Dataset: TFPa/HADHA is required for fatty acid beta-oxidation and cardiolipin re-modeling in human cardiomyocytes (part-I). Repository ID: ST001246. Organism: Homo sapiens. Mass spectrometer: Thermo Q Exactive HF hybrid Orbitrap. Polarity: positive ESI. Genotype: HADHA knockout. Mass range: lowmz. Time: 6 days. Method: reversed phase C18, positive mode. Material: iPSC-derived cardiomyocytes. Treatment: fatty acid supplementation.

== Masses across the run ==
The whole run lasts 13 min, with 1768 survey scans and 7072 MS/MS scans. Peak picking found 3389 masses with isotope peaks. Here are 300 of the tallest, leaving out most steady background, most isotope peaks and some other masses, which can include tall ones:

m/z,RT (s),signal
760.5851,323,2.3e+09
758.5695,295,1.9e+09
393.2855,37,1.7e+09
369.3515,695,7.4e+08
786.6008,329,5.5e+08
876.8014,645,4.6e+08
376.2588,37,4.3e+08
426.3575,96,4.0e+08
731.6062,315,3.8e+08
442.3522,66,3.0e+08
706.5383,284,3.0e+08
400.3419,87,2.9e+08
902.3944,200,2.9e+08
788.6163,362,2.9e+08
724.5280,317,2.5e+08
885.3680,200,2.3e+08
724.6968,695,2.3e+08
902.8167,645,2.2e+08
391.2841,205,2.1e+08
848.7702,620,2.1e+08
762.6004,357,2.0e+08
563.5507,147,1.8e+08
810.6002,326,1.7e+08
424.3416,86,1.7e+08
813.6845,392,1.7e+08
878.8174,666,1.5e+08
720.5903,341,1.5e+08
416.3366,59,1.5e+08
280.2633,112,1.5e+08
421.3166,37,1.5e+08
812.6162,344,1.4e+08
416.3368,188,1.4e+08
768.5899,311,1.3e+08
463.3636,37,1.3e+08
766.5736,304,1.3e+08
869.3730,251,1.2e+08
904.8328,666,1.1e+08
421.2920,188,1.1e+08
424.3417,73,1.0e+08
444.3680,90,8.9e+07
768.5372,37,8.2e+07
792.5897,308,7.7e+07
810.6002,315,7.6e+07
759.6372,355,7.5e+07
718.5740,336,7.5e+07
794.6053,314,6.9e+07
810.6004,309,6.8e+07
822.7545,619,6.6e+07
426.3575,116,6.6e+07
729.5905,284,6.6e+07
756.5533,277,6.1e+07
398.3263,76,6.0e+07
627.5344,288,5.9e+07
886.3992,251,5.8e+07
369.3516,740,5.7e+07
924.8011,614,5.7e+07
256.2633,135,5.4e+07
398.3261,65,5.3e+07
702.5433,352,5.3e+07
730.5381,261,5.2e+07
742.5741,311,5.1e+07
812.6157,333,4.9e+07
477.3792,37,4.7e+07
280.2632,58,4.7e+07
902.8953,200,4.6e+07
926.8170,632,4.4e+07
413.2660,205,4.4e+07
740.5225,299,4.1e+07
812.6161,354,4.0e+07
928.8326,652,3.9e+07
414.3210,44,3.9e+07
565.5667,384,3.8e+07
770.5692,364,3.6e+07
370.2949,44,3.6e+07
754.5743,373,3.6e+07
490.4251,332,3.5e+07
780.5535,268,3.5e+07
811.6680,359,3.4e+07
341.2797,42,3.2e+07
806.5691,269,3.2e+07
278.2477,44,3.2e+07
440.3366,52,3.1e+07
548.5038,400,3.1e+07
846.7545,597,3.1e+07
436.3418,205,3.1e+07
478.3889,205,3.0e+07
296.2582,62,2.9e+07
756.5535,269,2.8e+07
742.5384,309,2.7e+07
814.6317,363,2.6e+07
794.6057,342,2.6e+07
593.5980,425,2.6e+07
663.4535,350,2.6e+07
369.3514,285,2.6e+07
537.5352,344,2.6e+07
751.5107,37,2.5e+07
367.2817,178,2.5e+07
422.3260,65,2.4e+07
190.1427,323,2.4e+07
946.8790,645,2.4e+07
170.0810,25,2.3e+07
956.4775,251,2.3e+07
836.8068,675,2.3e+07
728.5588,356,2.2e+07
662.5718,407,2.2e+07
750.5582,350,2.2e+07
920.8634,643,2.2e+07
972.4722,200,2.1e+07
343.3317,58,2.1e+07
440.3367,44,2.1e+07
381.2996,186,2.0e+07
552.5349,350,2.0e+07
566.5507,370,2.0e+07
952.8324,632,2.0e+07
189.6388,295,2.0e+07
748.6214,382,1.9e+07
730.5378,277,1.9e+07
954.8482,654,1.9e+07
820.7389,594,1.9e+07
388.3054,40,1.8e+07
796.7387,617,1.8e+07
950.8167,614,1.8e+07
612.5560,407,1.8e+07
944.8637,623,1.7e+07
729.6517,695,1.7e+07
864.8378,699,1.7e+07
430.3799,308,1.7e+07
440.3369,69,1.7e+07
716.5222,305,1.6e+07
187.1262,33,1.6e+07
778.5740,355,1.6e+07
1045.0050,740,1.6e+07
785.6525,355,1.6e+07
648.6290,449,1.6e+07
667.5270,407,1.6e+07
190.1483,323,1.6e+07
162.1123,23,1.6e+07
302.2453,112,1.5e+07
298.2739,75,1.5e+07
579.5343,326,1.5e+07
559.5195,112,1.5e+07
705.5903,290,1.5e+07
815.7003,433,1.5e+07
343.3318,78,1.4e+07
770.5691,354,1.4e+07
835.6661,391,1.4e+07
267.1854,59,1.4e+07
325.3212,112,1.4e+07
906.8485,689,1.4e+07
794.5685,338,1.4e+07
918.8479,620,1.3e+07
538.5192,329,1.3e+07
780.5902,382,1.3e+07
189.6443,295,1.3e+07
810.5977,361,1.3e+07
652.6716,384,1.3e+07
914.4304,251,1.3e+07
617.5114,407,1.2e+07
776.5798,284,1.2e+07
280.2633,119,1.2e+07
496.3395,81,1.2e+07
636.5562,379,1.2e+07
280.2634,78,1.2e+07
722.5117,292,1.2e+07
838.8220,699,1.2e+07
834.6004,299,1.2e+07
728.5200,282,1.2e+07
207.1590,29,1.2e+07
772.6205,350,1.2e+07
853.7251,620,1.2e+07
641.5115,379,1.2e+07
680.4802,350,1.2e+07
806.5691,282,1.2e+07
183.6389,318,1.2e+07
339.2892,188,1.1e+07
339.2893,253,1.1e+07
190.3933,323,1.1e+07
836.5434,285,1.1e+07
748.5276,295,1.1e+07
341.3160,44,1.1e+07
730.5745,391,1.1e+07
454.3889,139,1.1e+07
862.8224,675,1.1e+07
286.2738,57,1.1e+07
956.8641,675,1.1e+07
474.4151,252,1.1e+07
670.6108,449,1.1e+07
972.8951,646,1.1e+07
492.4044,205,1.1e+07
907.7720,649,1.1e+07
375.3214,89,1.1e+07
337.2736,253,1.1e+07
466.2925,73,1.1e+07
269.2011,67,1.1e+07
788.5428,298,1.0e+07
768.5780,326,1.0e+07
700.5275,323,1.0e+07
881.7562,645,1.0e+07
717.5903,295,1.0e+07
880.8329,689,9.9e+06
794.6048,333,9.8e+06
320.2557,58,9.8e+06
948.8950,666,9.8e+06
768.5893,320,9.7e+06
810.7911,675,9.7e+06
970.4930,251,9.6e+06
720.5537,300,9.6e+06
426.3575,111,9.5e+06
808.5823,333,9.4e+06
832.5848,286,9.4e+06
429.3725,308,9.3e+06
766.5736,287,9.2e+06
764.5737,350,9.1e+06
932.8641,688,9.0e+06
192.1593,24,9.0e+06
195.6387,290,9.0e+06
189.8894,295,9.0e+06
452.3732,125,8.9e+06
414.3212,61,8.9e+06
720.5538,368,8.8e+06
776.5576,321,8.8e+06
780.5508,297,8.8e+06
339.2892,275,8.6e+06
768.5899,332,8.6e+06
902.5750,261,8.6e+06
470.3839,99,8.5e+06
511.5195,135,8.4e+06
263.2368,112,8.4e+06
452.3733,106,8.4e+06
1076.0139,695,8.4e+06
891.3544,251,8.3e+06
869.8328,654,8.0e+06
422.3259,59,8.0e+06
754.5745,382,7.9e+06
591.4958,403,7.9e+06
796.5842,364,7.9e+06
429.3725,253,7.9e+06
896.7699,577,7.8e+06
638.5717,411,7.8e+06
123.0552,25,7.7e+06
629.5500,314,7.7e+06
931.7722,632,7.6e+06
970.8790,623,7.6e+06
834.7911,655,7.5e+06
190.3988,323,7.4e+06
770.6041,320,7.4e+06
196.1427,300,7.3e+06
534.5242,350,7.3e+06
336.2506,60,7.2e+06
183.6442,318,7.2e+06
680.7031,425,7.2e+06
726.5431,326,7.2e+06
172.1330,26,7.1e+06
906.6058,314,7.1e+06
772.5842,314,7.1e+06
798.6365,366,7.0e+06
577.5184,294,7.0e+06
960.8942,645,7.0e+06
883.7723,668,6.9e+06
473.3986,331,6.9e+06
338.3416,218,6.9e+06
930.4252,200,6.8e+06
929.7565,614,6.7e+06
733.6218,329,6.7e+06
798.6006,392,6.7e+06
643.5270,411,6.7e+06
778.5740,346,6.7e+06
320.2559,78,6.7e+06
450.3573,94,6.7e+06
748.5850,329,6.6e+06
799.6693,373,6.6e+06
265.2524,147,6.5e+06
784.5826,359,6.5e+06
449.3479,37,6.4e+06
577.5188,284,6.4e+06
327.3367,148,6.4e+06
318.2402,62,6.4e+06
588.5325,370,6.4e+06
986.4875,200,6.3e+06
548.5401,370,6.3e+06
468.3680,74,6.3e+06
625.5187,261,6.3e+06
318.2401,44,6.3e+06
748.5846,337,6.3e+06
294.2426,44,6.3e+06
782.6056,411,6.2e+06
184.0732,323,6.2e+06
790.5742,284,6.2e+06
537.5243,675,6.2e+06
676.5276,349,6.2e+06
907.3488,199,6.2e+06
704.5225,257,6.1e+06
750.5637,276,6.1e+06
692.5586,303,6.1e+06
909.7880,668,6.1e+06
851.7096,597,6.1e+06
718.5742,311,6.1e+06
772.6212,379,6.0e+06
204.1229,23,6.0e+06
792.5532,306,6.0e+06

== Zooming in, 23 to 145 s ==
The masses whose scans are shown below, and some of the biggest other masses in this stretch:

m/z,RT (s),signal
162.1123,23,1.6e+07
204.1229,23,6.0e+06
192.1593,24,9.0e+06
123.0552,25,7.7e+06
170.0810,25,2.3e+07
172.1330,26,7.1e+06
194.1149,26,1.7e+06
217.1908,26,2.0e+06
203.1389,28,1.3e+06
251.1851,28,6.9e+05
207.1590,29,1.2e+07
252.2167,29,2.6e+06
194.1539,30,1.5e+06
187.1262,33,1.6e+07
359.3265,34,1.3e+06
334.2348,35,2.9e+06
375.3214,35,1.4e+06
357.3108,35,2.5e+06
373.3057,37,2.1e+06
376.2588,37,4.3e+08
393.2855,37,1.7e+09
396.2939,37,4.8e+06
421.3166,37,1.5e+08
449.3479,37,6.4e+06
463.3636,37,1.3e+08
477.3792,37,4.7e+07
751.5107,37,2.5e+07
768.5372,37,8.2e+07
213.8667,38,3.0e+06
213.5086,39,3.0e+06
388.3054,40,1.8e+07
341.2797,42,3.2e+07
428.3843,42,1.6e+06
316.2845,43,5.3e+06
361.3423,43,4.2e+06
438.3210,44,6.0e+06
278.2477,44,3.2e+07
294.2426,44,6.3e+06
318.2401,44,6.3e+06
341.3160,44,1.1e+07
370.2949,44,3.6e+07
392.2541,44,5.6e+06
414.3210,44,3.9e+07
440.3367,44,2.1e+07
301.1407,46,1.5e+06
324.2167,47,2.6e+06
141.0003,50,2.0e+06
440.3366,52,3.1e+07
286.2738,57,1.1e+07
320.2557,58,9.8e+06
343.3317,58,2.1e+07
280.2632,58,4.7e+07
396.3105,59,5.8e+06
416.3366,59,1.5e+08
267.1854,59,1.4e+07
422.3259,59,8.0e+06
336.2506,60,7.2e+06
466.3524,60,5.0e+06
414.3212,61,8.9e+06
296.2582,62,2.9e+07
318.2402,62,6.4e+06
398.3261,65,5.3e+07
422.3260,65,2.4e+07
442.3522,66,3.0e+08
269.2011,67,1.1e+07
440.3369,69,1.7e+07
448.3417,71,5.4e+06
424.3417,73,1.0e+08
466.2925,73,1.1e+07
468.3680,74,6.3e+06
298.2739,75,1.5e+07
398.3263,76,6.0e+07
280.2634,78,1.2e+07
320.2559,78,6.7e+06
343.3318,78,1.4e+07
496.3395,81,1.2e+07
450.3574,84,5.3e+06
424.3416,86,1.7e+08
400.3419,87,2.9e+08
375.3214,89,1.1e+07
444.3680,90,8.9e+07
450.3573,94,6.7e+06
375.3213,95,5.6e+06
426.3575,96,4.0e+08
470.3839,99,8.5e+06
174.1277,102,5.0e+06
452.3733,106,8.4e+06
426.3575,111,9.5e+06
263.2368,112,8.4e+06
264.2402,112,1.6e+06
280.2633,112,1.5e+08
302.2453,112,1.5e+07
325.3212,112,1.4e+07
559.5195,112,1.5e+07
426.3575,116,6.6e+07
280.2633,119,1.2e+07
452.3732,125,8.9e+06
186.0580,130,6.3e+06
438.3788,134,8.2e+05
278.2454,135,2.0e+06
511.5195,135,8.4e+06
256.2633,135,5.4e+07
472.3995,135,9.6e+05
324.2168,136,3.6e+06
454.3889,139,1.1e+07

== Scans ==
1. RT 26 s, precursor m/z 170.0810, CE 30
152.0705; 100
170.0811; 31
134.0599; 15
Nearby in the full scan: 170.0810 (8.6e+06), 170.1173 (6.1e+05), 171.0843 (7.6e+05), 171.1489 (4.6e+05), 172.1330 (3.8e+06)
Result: Likely pyridoxine, Cc1ncc(CO)c(CO)c1O (C8H11NO3, [M+H]+). Estimated probability 0.79. Class: Pyridines and derivatives.
Peak formulas, by exact mass: 134.0599 = C8H8NO+ (loss of 2 H2O); 152.0705 = C8H10NO2+ (loss of H2O); 170.0811 = C8H12NO3+ precursor
Ranked candidates for C8H11NO3 [M+H]+: pyridoxine, Cc1ncc(CO)c(CO)c1O 0.79; something else 0.21

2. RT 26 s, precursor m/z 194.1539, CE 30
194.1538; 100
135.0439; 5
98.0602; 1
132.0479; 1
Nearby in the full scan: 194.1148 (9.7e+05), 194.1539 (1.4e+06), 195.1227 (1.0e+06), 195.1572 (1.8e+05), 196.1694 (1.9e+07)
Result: Ion formula C12H20NO+; adduct and structure open. This ion alone may not settle the call.

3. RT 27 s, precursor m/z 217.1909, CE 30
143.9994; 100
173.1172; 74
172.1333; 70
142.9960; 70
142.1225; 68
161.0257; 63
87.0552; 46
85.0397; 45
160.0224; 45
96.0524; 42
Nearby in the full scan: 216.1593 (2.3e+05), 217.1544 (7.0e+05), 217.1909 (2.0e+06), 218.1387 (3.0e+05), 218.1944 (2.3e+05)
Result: Tentative composition C11H25N2O2+. This ion alone may not settle the call.

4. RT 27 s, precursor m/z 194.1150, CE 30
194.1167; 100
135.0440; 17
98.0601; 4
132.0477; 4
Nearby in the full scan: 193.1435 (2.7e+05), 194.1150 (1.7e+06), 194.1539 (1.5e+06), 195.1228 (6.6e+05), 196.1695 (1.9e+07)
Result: Ion formula C9H17NNaO2+; adduct and structure open. This ion alone may not settle the call.

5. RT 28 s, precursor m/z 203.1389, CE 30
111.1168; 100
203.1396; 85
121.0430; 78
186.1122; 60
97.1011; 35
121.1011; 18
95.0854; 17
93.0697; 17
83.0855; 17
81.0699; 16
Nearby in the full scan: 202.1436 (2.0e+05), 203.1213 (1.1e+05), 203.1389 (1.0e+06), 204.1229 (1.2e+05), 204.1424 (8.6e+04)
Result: Ion formula C9H19N2O3+; adduct and structure open. A better scan would help confirm this. Estimated probability 0.95.
Peak formulas, by exact mass: 81.0699 = C6H9+; 83.0855 = C6H11+; 93.0697 = C7H9+; 95.0854 = C7H11+; 97.1011 = C7H13+; 111.1168 = C8H15+ (loss of CH4N2O3); 186.1122 = C9H16NO3+ (loss of NH3); 203.1396 = C9H19N2O3+ precursor

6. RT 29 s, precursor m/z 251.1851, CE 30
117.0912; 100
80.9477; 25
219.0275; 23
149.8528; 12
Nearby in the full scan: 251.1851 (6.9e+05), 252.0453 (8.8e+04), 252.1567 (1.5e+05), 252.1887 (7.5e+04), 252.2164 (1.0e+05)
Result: Tentative composition C12H27O5+. Estimated probability 0.82.
Peak formulas, by exact mass: 117.0912 = C6H13O2+
Ranked candidates for C12H26O5 [M+H]+: 3,6,9,12,15-Pentaoxaheptadecane, CCOCCOCCOCCOCCOCC 0.11; Tetrapropylene glycol, CC(O)COC(C)COC(C)COC(C)CO 0.05; something else 0.84

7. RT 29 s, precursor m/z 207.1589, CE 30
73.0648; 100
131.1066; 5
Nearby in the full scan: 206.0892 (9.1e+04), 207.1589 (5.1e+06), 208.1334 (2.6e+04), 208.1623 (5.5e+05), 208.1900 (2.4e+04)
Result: C10H23O4+; most likely C10H22O4 as [M+H]+. No structure assigned. Estimated probability 0.99. Class: Organooxygen compounds.
Peak formulas, by exact mass: 73.0648 = C4H9O+; 131.1066 = C7H15O2+ (loss of C3H8O2)
Ranked candidates for C10H22O4 [M+H]+: COCC(C)OCC(C)OCC(C)O 0.44; 2-[2-(2-methoxypropoxy)propoxy]propan-1-ol, COC(C)COC(C)COC(C)CO 0.04; something else 0.52

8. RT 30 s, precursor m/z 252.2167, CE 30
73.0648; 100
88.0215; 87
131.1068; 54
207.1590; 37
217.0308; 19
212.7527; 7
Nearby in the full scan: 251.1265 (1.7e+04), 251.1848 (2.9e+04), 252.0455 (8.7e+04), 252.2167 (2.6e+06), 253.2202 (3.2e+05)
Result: C12H30NO4+; most likely C12H26O4 as [M+NH4]+. No structure assigned. Estimated probability 0.73. Class: Organooxygen compounds.
Peak formulas, by exact mass: 73.0648 = C4H9O+; 131.1068 = C7H15O2+; 207.1590 = C10H23O4+ (loss of C2H7N)
Ranked candidates for C12H26O4 [M+NH4]+: 2-[2-(2-ethoxypropoxy)propoxy]-1-methoxypropane, CCOC(C)COC(C)COC(C)COC 0.35; 1-ethoxy-2-[2-(2-methoxypropoxy)propoxy]propane, CCOCC(C)OCC(C)OCC(C)OC 0.24; something else 0.41

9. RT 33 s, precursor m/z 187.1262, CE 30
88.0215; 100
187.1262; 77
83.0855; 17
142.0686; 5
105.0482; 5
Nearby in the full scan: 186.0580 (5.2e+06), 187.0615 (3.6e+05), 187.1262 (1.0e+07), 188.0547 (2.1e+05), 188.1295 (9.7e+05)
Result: Likely 3-cyclohexyl-1,1-dimethylthiourea, CN(C)C(=S)NC1CCCCC1 (C9H18N2S, [M+H]+). Estimated probability 0.76.
Peak formulas, by exact mass: 83.0855 = C6H11+ (*C1CCCCC1); 88.0215 = C3H6NS+ (loss of C6H13N); 105.0482 = C3H9N2S+ (loss of C6H10); 142.0686 = C7H12NS+ (loss of C2H7N); 187.1262 = C9H19N2S+ precursor
Ranked candidates for C9H18N2S [M+H]+: 3-cyclohexyl-1,1-dimethylthiourea, CN(C)C(=S)NC1CCCCC1 0.76; something else 0.24

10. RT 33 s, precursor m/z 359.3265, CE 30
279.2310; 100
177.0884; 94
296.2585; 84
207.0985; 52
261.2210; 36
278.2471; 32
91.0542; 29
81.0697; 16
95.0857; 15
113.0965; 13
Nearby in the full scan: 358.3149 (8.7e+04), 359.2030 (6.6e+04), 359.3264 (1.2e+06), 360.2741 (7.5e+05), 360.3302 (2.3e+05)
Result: Tentative composition C20H43N2O3+. The call may need more than this one scan. Much of the strong signal is not assigned to this ion.

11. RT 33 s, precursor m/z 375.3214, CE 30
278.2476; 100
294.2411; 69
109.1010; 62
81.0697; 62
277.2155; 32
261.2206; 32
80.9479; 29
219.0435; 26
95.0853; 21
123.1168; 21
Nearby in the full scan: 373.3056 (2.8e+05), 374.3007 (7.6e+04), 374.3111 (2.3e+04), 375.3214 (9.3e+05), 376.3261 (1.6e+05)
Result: Low-mass fragments fit 123.1168 C9H15+, 109.1010 C8H13+, 95.0853 C7H11+, 81.0697 C6H9+.

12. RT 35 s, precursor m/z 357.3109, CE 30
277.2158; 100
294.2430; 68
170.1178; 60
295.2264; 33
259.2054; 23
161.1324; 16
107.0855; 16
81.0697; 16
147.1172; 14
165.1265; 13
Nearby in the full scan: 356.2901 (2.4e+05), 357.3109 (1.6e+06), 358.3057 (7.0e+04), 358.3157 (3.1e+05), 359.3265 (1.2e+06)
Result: Tentative composition C20H41N2O3+. This ion alone may not settle the call. Estimated probability 0.68.
Peak formulas, by exact mass: 81.0697 = C6H9+; 107.0855 = C8H11+; 147.1172 = C11H15+; 161.1324 = C12H17+; 165.1265 = C11H17O+; 170.1178 = C9H16NO2+; 294.2430 = C18H32NO2+

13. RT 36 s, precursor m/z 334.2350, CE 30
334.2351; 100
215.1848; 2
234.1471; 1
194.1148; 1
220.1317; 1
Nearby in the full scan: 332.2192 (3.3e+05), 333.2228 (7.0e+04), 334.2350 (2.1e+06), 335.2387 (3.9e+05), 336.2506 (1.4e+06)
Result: Ion formula C18H33NNaO3+; adduct and structure open. This ion alone may not settle the call. Estimated probability 0.98.
Peak formulas, by exact mass: 194.1148 = C9H17NNaO2+; 220.1317 = C11H19NNaO2+; 234.1471 = C12H21NNaO2+; 334.2351 = C18H33NNaO3+ precursor

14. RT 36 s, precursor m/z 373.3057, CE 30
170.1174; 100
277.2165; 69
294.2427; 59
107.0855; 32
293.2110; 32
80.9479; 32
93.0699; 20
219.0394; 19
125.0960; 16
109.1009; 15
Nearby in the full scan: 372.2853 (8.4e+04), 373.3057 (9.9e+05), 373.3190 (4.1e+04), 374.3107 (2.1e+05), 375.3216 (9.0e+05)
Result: Ranked ion formulas (unconfirmed): C20H41N2O4+ 0.63. Assuming C20H41N2O4+: assigned ions: 294.2427 C18H32NO2+, 277.2165 C18H29O2+, 170.1174 C9H16NO2+, 125.0960 C8H13O+, 109.1009 C8H13+, 107.0855 C8H11+, 93.0699 C7H9+.

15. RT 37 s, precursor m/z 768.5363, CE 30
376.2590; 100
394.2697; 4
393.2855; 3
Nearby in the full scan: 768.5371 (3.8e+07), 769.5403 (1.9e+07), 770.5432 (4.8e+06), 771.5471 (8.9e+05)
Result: [2M+NH4]+ of C21H33N3O3; best candidate, uncertain: CC(C)(C)C(=O)Nc1cc(NC(=O)C(C)(C)C)cc(NC(=O)C(C)(C)C)c1. This ion alone may not settle the call. Estimated probability 0.51.
Peak formulas, by exact mass: 376.2590 = C21H34N3O3+

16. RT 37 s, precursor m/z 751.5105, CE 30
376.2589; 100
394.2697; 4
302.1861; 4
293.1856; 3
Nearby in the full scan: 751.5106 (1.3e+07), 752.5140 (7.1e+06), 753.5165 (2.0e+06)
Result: Appears at about the same time as scan 15, and the two masses fit one molecule, C21H33N3O3, as [2M+NH4]+ there and [2M+H]+ here. The ion is then C42H67N6O6+.
Peak formulas, by exact mass: 376.2589 = C21H34N3O3+

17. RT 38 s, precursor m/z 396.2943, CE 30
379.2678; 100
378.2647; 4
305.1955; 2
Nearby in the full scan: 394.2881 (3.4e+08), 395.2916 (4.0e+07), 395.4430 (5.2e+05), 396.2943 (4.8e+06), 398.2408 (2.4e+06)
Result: Ranked ion formulas (unconfirmed): C19H42NO7+ 0.48. Neutral losses: NH3 to 379.2678.

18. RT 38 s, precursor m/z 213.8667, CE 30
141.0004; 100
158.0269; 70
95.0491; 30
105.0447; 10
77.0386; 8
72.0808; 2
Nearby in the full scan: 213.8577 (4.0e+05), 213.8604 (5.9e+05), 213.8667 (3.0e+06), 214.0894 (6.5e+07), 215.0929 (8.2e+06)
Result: Not annotated. The spectrum may be mixed.

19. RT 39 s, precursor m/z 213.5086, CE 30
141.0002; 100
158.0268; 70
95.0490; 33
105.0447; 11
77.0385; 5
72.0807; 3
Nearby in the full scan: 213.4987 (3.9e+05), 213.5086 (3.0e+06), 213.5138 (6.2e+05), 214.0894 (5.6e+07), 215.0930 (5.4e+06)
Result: Not annotated.

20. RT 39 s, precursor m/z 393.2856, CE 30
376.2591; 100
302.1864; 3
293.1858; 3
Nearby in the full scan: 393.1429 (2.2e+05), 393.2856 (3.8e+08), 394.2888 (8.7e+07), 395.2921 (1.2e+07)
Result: Comes out with scan 15, and together they fit one molecule, C21H33N3O3, as [2M+NH4]+ there and [M+NH4]+ here. The ion is then C21H37N4O3+.
Peak formulas, by exact mass: 376.2591 = C21H34N3O3+ (loss of NH3)
Ranked candidates for C21H33N3O3 [M+NH4]+: CC(C)(C)C(=O)Nc1cc(NC(=O)C(C)(C)C)cc(NC(=O)C(C)(C)C)c1 0.50; something else 0.50

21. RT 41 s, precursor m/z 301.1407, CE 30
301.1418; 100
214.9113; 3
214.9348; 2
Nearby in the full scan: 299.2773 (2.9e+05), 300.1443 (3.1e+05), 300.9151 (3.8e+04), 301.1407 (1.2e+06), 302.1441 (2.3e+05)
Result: Tentative composition C16H22NaO4+. A better scan would help confirm this.

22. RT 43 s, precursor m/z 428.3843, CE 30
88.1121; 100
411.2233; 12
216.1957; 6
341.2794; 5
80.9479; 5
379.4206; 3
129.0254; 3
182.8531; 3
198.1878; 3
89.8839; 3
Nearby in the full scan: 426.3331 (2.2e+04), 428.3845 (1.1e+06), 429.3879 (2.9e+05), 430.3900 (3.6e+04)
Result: Ranked ion formulas (unconfirmed): C24H50N3O3+ 0.49. Low-mass fragments fit 88.1121 C5H14N+.

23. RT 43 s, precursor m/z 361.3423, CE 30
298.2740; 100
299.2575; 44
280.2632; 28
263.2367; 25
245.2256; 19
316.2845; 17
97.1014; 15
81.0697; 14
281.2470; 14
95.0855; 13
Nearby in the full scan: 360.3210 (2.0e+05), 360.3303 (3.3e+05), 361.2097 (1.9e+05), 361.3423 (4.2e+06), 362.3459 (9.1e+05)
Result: Tentative composition C20H45N2O3+. This ion alone may not settle the call. Estimated probability 0.65.
Peak formulas, by exact mass: 81.0697 = C6H9+; 95.0855 = C7H11+; 97.1014 = C7H13+; 280.2632 = C18H34NO+; 298.2740 = C18H36NO2+; 316.2845 = C18H38NO3+ (loss of C2H7N)

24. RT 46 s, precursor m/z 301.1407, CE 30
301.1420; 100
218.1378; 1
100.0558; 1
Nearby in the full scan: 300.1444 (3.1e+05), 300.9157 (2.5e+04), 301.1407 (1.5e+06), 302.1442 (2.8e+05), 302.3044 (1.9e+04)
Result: Tentative composition C16H22NaO4+. A better scan would help confirm this.

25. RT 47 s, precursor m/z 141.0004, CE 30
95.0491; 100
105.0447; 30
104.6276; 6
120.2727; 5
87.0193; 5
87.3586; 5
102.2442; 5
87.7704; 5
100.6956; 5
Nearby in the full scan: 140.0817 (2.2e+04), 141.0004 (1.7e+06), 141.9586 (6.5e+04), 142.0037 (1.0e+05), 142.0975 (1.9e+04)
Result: Ion formula C6H5O2S+; adduct and structure open. A better scan would help confirm this. Much of the strong signal is not assigned to this ion.

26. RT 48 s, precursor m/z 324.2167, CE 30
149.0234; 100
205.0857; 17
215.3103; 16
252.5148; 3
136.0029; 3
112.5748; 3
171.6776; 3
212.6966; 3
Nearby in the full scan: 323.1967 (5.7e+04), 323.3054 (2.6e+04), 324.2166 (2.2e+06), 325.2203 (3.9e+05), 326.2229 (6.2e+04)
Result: Tentative composition C18H30NO4+. Estimated probability 0.78. Class: Benzene and substituted derivatives.
Peak formulas, by exact mass: 149.0234 = C8H5O3+

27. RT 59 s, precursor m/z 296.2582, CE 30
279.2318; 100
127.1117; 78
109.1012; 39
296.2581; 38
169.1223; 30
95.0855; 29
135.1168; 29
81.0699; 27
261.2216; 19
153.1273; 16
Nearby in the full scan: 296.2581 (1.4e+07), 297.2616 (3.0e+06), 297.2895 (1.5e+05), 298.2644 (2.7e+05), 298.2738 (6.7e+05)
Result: Ion formula C18H34NO2+; adduct and structure open. Estimated probability 0.98.
Peak formulas, by exact mass: 81.0699 = C6H9+; 95.0855 = C7H11+; 109.1012 = C8H13+; 127.1117 = C8H15O+; 135.1168 = C10H15+; 153.1273 = C10H17O+; 169.1223 = C10H17O2+; 261.2216 = C18H29O+ (loss of H2O + NH3); 279.2318 = C18H31O2+ (loss of NH3); 296.2581 = C18H34NO2+ precursor

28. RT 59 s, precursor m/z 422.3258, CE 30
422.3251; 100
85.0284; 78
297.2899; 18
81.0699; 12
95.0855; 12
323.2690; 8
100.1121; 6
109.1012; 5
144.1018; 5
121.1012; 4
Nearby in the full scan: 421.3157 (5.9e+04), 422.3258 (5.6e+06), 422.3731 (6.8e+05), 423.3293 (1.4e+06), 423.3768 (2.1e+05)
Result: CAR 18:3, C25H43NO4, [M+H]+; acylcarnitine by its class-specific fragments.
Peak formulas, by exact mass: 81.0699 = C6H9+; 85.0284 = C4H5O2+; 95.0855 = C7H11+; 100.1121 = C6H14N+; 109.1012 = C8H13+; 121.1012 = C9H13+; 144.1018 = C7H14NO2+; 422.3251 = C25H44NO4+ precursor

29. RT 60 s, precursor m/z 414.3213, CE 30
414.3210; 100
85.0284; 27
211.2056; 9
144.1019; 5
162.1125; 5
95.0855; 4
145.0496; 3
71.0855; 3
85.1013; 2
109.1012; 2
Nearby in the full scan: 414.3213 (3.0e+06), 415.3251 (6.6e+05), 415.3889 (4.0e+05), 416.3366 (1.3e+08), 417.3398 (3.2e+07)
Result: Lipid: CAR 16:1;O (C23H43NO5, [M+H]+). Only the carbons, unsaturation and extra oxygens of the chain are known.
Peak formulas, by exact mass: 71.0855 = C5H11+; 85.0284 = C4H5O2+; 85.1013 = C6H13+; 95.0855 = C7H11+; 109.1012 = C8H13+; 144.1019 = C7H14NO2+; 145.0496 = C6H9O4+; 162.1125 = C7H16NO3+; 211.2056 = C14H27O+; 414.3210 = C23H44NO5+ precursor

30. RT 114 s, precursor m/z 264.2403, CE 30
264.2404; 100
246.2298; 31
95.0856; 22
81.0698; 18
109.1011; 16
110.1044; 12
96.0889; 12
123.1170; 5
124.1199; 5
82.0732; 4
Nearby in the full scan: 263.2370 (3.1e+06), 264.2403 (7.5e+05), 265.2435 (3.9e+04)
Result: Ion formula C18H31O+; adduct and structure open. What was isolated is the M+1 isotope of that ion.

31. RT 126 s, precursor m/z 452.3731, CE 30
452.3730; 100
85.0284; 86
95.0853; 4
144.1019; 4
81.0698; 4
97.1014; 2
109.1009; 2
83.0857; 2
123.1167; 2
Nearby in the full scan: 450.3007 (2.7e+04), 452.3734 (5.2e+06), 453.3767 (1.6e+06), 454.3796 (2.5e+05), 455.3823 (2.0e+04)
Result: Level 3: CAR 20:2 | C27H49NO4 | [M+H]+. The chain is known only by its carbons and double bonds.
Peak formulas, by exact mass: 81.0698 = C6H9+; 85.0284 = C4H5O2+; 95.0853 = C7H11+; 144.1019 = C7H14NO2+; 452.3730 = C27H50NO4+ precursor

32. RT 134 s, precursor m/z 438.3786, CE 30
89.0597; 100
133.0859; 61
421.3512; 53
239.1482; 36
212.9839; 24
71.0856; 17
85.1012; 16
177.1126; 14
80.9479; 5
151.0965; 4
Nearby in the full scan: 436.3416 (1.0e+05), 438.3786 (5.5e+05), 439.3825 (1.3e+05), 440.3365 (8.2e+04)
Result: C23H52NO6+; most likely C23H48O6 as [M+NH4]+. No structure assigned. Estimated probability 0.96. Class: Organooxygen compounds.
Peak formulas, by exact mass: 71.0856 = C5H11+; 85.1012 = C6H13+; 239.1482 = C10H23O6+; 421.3512 = C23H49O6+ (loss of NH3)

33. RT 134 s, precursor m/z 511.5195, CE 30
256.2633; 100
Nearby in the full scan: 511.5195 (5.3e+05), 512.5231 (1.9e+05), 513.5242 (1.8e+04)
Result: Ion formula C32H67N2O2+; adduct and structure open. Estimated probability 1.00. Class: Fatty Acyls.
Peak formulas, by exact mass: 256.2633 = C16H34NO+

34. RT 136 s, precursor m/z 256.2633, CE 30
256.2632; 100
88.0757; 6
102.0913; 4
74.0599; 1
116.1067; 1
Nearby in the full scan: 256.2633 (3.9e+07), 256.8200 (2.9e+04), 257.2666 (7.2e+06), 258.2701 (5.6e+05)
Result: Ion formula C16H34NO+; adduct and structure open. May be an in-source fragment. Estimated probability 1.00.
Peak formulas, by exact mass: 74.0599 = C3H8NO+; 88.0757 = C4H10NO+; 102.0913 = C5H12NO+; 116.1067 = C6H14NO+; 256.2632 = C16H34NO+ precursor

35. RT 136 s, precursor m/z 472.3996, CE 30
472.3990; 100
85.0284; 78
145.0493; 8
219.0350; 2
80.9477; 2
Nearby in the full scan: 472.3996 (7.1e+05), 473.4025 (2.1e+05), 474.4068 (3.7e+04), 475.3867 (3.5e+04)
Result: [M+H]+ of CAR 20:0;O, C27H53NO5 (rule-based lipid annotation). Only the carbons, unsaturation and extra oxygens of the chain are known.
Peak formulas, by exact mass: 85.0284 = C4H5O2+; 145.0493 = C6H9O4+; 472.3990 = C27H54NO5+ precursor

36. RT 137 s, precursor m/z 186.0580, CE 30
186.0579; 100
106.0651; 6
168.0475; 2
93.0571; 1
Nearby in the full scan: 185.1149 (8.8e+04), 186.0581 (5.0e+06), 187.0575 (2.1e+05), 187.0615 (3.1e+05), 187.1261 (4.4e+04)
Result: Tentative composition C8H12NO2S+. The call may need more than this one scan. Estimated probability 0.73.
Peak formulas, by exact mass: 93.0571 = C6H7N+•; 106.0651 = C7H8N+ (loss of CH4O2S); 168.0475 = C8H10NOS+ (loss of H2O); 186.0579 = C8H12NO2S+ precursor

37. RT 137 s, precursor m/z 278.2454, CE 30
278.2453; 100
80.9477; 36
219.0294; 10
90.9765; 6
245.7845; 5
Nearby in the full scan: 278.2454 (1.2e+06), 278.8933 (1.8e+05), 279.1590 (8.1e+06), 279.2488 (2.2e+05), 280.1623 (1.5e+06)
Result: Comes out with scan 34, and together they fit one molecule, C16H33NO, as [M+H]+ there and [M+Na]+ here. The ion is then C16H33NNaO+.

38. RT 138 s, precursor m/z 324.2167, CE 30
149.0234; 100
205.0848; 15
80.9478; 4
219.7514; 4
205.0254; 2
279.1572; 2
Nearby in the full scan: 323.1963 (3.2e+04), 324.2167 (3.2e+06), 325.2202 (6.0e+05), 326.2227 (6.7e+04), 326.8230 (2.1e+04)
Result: [M+NH4]+ of C18H26O4; a weak lead is 2-O-(3-methylbutyl) 1-O-pentyl benzene-1,2-dicarboxylate, CCCCCOC(=O)c1ccccc1C(=O)OCCC(C)C or something close to it. Estimated probability 0.51. Class: Benzene and substituted derivatives.
Peak formulas, by exact mass: 149.0234 = C8H5O3+

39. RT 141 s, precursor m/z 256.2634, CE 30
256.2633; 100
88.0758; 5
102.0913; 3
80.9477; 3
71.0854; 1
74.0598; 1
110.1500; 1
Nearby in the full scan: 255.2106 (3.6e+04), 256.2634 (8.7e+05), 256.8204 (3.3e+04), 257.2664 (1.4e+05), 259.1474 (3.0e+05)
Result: [M+H]+ of C16H33NO; probably Palmitamide, CCCCCCCCCCCCCCCC(N)=O or a near isomer. Estimated probability 0.84. Class: Fatty Acyls.
Peak formulas, by exact mass: 71.0854 = C5H11+; 74.0598 = C3H8NO+; 88.0758 = C4H10NO+; 102.0913 = C5H12NO+; 256.2633 = C16H34NO+ precursor

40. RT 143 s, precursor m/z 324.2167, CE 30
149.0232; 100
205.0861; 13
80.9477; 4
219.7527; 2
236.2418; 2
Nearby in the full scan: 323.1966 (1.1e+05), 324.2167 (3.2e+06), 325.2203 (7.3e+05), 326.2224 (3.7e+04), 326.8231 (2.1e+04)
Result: C18H30NO4+; most likely C18H26O4 as [M+NH4]+. No structure assigned. Estimated probability 0.98. Class: Benzene and substituted derivatives.
Peak formulas, by exact mass: 149.0232 = C8H5O3+
Ranked candidates for C18H26O4 [M+NH4]+: 1-O-butyl 2-O-hexyl benzene-1,2-dicarboxylate, CCCCCCOC(=O)c1ccccc1C(=O)OCCCC 0.12; something else 0.88

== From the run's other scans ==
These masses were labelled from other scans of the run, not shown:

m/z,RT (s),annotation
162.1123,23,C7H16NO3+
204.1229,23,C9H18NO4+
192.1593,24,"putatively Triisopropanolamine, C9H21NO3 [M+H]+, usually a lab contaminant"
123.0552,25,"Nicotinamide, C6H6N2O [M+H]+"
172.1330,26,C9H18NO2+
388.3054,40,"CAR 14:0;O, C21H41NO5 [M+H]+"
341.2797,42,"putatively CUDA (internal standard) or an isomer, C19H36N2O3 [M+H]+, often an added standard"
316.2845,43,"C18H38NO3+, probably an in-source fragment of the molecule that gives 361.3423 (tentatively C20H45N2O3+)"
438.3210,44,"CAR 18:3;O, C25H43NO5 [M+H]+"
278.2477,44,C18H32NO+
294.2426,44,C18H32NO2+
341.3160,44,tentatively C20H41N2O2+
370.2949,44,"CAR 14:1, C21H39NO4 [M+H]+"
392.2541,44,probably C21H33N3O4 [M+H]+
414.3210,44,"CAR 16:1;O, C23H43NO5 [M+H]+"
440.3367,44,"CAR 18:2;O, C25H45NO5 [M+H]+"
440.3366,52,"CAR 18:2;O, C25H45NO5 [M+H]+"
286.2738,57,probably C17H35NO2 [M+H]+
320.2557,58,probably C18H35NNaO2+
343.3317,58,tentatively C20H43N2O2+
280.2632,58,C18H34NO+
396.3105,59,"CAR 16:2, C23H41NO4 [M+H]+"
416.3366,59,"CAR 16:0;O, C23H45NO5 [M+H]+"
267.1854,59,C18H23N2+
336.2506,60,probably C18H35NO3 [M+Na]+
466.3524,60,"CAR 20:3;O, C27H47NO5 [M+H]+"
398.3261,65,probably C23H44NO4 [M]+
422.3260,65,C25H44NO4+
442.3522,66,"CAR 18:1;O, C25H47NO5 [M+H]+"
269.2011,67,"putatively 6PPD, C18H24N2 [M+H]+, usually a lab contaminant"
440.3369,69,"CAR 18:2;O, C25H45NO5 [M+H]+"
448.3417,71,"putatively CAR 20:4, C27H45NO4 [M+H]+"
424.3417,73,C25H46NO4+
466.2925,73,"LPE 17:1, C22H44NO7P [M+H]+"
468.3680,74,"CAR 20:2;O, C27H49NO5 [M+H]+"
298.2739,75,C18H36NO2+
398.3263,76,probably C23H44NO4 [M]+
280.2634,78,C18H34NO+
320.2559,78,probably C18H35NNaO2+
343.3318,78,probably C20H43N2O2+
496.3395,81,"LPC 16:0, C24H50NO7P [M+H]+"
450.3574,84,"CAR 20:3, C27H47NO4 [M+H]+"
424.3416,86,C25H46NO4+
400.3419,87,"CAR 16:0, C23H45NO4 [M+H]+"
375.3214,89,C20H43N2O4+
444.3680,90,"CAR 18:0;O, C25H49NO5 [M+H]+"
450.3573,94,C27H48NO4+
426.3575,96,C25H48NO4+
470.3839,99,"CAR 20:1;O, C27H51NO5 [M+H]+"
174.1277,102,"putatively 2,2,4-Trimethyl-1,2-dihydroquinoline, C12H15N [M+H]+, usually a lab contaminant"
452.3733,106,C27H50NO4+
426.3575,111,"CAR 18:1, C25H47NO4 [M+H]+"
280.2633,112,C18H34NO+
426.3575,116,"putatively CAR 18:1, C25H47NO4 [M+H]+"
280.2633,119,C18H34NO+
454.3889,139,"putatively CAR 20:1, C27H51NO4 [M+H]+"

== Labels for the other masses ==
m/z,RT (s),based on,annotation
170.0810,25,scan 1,"likely pyridoxine, C8H11NO3 [M+H]+"
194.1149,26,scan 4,probably C9H17NNaO2+
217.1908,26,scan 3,tentatively C11H25N2O2+
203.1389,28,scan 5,probably C9H19N2O3+
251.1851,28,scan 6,tentatively C12H27O5+
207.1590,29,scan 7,probably C10H22O4 [M+H]+
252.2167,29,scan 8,probably C12H26O4 [M+NH4]+
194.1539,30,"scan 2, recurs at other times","probably C12H20NO+ (perhaps background, or a peak's tail)"
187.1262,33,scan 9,"likely 3-cyclohexyl-1,1-dimethylthiourea, C9H18N2S [M+H]+"
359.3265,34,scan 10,tentatively C20H43N2O3+ (the spectrum may be mixed)
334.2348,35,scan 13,probably C18H33NNaO3+
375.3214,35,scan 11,not assigned
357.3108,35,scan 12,tentatively C20H41N2O3+
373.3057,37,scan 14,not assigned
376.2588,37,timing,"probably [M+H]+ of the molecule that gives 768.5372 (C21H33N3O3), usually a lab contaminant"
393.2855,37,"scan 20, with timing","probably [M+NH4]+ of the molecule that gives 768.5372 (C21H33N3O3), usually a lab contaminant"
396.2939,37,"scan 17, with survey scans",probably an isotope peak of 393.2855
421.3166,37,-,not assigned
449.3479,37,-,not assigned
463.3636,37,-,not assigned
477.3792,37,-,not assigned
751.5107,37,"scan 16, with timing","probably [2M+H]+ of the molecule that gives 768.5372 (C21H33N3O3), usually a lab contaminant"
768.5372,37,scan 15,"tentatively CC(C)(C)C(=O)Nc1cc(NC(=O)C(C)(C)C)cc(NC(=O)C(C)(C)C)c1, C21H33N3O3 [2M+NH4]+, usually a lab contaminant"
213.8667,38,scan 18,not assigned
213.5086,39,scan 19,not assigned
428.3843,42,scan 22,not assigned
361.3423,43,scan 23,tentatively C20H45N2O3+
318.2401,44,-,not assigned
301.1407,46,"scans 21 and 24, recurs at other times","tentatively C16H22NaO4+ (perhaps background, or a peak's tail)"
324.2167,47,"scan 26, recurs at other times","tentatively C18H30NO4+ (perhaps background, or a peak's tail)"
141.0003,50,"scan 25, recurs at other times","probably C6H5O2S+ (the spectrum may be mixed) (perhaps background, or a peak's tail)"
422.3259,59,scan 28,"CAR 18:3, C25H43NO4 [M+H]+"
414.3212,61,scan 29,"CAR 16:1;O, C23H43NO5 [M+H]+"
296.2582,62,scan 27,C18H34NO2+
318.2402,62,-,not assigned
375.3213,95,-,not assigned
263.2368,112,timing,probably [M+H-NH3]+ of the molecule that gives 280.2633 (C18H33NO)
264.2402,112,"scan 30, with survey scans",probably an isotope peak of 263.2368
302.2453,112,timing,probably [M+Na]+ of the molecule that gives 280.2633 (C18H33NO)
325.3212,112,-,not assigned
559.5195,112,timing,probably [2M+H]+ of the molecule that gives 280.2633 (C18H33NO)
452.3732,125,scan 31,"CAR 20:2, C27H49NO4 [M+H]+"
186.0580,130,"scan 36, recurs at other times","tentatively C8H12NO2S+ (perhaps background, or a peak's tail)"
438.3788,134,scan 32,probably C23H48O6 [M+NH4]+
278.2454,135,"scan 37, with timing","probably [M+Na]+ of the molecule that gives 256.2633 (likely Palmitamide or an isomer), usually a lab contaminant"
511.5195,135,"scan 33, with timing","probably [2M+H]+ of the molecule that gives 256.2633 (likely Palmitamide or an isomer), usually a lab contaminant"
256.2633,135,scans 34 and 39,"likely Palmitamide or an isomer, C16H33NO [M+H]+, usually a lab contaminant"
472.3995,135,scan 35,"CAR 20:0;O, C27H53NO5 [M+H]+"
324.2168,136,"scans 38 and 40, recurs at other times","tentatively 2-O-(3-methylbutyl) 1-O-pentyl benzene-1,2-dicarboxylate or an isomer, C18H26O4 [M+NH4]+, usually a lab contaminant (perhaps background, or a peak's tail)"

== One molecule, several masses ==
- At 37 s, 4 masses probably come from one molecule, tentatively CC(C)(C)C(=O)Nc1cc(NC(=O)C(C)(C)C)cc(NC(=O)C(C)(C)C)c1 (C21H33N3O3), usually a lab contaminant: 768.5372 [2M+NH4]+, 376.2588 [M+H]+, 393.2855 [M+NH4]+ and 751.5107 [2M+H]+.
- At 112 s, 4 masses probably come from one molecule, C18H33NO: 280.2633 [M+H]+, 302.2453 [M+Na]+, 559.5195 [2M+H]+ and 263.2368 [M+H-NH3]+.
- At 135 s, 3 masses probably come from one molecule, likely Palmitamide or an isomer (C16H33NO), usually a lab contaminant: 256.2633 [M+H]+, 278.2454 [M+Na]+ and 511.5195 [2M+H]+.